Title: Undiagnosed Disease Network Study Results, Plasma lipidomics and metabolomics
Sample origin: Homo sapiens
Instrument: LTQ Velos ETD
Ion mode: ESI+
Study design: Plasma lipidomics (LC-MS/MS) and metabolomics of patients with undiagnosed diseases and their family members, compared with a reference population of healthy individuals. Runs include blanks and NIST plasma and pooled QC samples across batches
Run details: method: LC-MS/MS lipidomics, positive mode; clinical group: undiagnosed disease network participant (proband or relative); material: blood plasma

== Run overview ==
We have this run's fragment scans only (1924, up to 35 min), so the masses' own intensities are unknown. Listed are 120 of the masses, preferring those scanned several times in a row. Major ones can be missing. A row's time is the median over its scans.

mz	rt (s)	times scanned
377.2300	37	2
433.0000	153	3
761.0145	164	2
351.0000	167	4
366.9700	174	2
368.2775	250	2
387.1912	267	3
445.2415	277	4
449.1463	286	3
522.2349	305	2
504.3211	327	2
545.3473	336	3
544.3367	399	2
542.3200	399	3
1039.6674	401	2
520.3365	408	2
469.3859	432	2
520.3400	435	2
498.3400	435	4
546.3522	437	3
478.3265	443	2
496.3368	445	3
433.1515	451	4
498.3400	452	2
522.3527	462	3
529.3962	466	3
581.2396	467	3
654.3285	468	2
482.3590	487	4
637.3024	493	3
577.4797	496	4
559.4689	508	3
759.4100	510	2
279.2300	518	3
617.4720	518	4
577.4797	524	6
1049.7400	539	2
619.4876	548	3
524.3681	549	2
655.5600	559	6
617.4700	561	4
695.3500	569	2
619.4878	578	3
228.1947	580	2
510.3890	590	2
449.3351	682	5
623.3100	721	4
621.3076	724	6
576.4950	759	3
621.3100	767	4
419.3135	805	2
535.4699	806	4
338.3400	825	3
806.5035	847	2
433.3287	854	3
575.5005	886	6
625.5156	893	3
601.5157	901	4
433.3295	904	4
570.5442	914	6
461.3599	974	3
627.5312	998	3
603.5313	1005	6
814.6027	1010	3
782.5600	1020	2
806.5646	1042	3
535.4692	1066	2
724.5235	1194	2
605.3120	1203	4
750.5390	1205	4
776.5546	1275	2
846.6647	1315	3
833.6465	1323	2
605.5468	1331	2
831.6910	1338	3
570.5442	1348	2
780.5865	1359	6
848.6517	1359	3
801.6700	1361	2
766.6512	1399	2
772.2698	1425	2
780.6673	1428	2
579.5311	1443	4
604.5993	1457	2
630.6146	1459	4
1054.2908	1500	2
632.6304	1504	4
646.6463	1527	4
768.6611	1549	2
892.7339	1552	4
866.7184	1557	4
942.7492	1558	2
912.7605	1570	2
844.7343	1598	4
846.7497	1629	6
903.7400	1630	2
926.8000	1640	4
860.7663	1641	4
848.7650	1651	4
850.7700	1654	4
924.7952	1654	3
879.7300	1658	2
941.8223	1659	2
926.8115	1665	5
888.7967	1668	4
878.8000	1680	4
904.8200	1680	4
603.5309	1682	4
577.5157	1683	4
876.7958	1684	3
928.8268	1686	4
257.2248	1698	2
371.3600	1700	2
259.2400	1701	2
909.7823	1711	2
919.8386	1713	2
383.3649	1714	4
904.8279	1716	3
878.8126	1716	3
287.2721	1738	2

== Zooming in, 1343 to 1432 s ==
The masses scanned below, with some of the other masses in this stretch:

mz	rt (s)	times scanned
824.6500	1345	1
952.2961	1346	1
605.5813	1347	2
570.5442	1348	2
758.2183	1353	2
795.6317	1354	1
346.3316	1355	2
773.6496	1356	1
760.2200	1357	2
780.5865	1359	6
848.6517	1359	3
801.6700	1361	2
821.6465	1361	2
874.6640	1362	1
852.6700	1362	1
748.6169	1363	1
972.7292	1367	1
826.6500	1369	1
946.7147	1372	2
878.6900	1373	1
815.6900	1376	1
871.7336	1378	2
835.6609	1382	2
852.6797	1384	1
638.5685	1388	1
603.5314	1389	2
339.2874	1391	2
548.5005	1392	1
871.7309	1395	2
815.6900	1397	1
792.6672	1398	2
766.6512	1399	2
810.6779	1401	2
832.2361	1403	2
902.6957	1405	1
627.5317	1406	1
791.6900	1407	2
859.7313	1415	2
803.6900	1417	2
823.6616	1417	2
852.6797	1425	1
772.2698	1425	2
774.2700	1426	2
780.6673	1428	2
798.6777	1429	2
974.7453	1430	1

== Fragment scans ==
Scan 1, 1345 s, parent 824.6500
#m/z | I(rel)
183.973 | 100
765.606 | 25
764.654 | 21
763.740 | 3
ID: Ion formula probably C48H91NO7P+. A better scan would help confirm this. Some main peaks are unassigned, so the spectrum may be mixed.

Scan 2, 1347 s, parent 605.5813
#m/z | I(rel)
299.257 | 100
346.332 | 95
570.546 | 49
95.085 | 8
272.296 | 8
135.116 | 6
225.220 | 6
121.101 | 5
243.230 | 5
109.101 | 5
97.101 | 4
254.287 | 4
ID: Neutral losses: H2O + NH3 to 570.546. Low-mass fragments fit 135.116 C10H15+, 121.101 C9H13+, 95.085 C7H11+.

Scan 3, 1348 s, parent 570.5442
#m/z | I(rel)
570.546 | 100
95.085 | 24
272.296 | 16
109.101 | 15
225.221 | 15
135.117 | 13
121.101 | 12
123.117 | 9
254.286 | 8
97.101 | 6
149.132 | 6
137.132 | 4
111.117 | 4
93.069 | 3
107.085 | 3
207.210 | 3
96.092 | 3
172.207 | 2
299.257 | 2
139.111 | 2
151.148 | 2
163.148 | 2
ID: Low-mass fragments fit 135.117 C10H15+, 123.117 C9H15+, 121.101 C9H13+, 109.101 C8H13+, 95.085 C7H11+.

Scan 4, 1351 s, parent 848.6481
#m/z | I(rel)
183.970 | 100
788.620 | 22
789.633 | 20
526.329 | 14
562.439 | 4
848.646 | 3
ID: Ion formula probably C50H91NO7P+. A better scan would help confirm this. Some main peaks are unassigned, so the spectrum may be mixed.

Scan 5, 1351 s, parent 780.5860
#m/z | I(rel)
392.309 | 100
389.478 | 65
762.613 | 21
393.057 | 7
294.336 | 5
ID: Ion formula probably C45H83NO7P+.

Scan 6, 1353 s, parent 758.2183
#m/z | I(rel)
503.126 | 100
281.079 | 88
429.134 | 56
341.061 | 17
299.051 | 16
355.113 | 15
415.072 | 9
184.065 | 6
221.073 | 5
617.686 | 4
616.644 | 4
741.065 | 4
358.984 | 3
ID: Likely siloxane background ion. A better scan would help confirm this. Estimated probability 0.93.

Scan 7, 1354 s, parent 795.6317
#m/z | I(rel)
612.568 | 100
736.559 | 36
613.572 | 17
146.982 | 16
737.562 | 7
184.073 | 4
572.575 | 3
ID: Neutral losses: C3H9N to 736.559. Ion C44H89N2NaO6P+, likely [M+Na]+ of C44H89N2O6P; structure open. Estimated probability 0.78. Class: Sphingolipids.

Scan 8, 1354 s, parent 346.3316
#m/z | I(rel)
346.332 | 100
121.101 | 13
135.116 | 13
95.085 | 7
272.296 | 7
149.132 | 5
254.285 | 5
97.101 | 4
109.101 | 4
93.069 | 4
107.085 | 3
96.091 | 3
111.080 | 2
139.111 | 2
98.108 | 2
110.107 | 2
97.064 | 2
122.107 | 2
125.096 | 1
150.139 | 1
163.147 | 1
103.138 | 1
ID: Low-mass fragments fit 135.116 C10H15+, 121.101 C9H13+, 109.101 C8H13+, 97.101 C7H13+, 95.085 C7H11+.

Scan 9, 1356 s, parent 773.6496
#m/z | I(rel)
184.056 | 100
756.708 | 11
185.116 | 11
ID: Comes out with scan 7, and the two masses fit one molecule, C44H89N2O6P, as [M+Na]+ there and [M+H]+ here. That would make the ion C44H90N2O6P+.

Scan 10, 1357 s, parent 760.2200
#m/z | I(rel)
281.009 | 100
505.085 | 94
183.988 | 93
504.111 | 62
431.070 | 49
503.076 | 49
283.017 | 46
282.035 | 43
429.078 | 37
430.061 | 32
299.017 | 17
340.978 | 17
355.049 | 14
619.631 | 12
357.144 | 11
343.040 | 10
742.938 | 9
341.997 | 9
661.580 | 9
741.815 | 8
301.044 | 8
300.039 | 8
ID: Likely siloxane background ion. A better scan would help confirm this. Estimated probability 0.93.

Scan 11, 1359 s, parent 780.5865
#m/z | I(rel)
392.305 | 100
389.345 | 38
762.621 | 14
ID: Ion formula probably C45H83NO7P+. Estimated probability 0.68.

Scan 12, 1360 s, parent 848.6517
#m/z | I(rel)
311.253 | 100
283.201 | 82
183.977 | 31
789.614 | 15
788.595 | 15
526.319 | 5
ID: Ion formula probably C50H91NO7P+. A better scan would help confirm this.

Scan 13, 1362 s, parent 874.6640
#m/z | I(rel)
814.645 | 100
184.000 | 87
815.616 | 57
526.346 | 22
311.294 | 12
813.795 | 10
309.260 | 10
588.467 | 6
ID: Neutral losses: C2H4O2 to 814.645. Ion C52H93NO7P+, likely [M+H]+ of C52H92NO7P; structure open. A better scan would help confirm this. Estimated probability 0.90.

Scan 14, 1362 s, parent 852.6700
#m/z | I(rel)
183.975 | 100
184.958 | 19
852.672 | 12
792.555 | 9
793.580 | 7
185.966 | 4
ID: Ion formula probably C50H93NO7P+. The selected precursor is its M+2 isotope peak.

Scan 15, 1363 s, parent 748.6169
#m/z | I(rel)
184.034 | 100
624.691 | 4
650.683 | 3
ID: Ion formula probably C42H87NO7P+. A better scan would help confirm this. Some main peaks are unassigned, so the spectrum may be mixed.

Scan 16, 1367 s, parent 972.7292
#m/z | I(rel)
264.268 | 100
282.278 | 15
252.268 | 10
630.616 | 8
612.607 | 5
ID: Ion C54H102NO13+, likely [M+H]+ of C54H101NO13; structure open. Estimated probability 0.97.

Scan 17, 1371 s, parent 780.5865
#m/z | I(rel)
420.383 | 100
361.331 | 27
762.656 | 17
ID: Likely the lipid PE 40:3 (C45H84NO8P, [M+H-H2O]+). Estimated probability 0.78.

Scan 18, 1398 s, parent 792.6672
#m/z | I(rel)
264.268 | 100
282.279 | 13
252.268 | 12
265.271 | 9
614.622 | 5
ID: Likely the lipid HexCer 42:2;O2 (C48H91NO8, [M+H-H2O]+). Estimated probability 0.82.

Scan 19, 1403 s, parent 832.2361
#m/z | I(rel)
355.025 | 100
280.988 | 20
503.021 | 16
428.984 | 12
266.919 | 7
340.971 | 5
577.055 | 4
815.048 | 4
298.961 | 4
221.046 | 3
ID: Likely siloxane background ion. A better scan would help confirm this. Estimated probability 0.93.

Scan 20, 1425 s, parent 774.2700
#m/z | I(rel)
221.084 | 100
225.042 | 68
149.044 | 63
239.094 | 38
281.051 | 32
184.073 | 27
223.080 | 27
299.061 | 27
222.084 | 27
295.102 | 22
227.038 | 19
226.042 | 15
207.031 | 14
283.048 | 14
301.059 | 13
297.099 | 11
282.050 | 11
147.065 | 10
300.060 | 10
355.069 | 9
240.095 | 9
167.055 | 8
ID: Low-mass fragments fit 149.044 C5H9O5+, 147.065 C6H11O4+.

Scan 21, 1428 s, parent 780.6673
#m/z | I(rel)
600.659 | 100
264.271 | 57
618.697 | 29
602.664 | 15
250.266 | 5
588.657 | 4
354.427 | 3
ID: Ion formula probably C47H90NO7+.

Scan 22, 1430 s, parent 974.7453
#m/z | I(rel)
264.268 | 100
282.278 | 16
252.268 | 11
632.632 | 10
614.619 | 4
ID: Ion C54H104NO13+, likely [M+H]+ of C54H103NO13; structure open. Estimated probability 1.00. Class: Sphingolipids.

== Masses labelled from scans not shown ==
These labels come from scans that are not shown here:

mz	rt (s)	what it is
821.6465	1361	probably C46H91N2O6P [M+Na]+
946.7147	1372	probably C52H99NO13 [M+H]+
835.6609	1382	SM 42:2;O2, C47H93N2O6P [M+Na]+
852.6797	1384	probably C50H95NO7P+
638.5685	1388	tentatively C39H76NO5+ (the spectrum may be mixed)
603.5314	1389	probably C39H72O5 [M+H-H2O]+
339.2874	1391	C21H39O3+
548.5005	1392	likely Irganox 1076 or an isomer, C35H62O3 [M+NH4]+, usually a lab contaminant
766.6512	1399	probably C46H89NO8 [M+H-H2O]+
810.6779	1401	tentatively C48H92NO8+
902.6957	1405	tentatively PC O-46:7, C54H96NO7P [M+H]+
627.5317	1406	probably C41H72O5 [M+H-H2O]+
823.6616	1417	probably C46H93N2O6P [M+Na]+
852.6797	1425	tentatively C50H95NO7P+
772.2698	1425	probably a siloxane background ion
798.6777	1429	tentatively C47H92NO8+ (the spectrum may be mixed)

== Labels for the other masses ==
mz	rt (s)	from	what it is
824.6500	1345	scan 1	tentatively C48H91NO7P+ (the spectrum may be mixed)
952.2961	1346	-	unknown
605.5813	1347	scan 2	unknown
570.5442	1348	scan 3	unknown
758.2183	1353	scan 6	probably a siloxane background ion
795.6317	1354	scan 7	probably C44H89N2O6P [M+Na]+
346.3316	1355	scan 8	unknown
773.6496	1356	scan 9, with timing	probably [M+H]+ of the molecule that gives 795.6317 (C44H89N2O6P)
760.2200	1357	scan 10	probably a siloxane background ion
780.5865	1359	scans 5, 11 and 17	likely PE 40:3, C45H84NO8P [M+H-H2O]+
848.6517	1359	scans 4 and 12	tentatively C50H91NO7P+ (the spectrum may be mixed)
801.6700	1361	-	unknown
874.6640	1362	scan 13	probably C52H92NO7P [M+H]+
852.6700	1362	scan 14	perhaps an isotope peak of C50H93NO7P+
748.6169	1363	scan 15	tentatively C42H87NO7P+ (the spectrum may be mixed)
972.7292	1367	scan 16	probably C54H101NO13 [M+H]+
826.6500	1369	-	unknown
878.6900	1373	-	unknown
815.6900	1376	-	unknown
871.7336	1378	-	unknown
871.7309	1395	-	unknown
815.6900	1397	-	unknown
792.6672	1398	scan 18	likely HexCer 42:2;O2, C48H91NO8 [M+H-H2O]+
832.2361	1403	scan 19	probably a siloxane background ion
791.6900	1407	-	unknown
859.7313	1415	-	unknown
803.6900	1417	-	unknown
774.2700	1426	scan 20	unknown
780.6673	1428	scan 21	tentatively C47H90NO7+
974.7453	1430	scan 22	probably C54H103NO13 [M+H]+

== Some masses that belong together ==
- At 1354 s, 2 masses probably come from one molecule, C44H89N2O6P: 795.6317 [M+Na]+ and 773.6496 [M+H]+.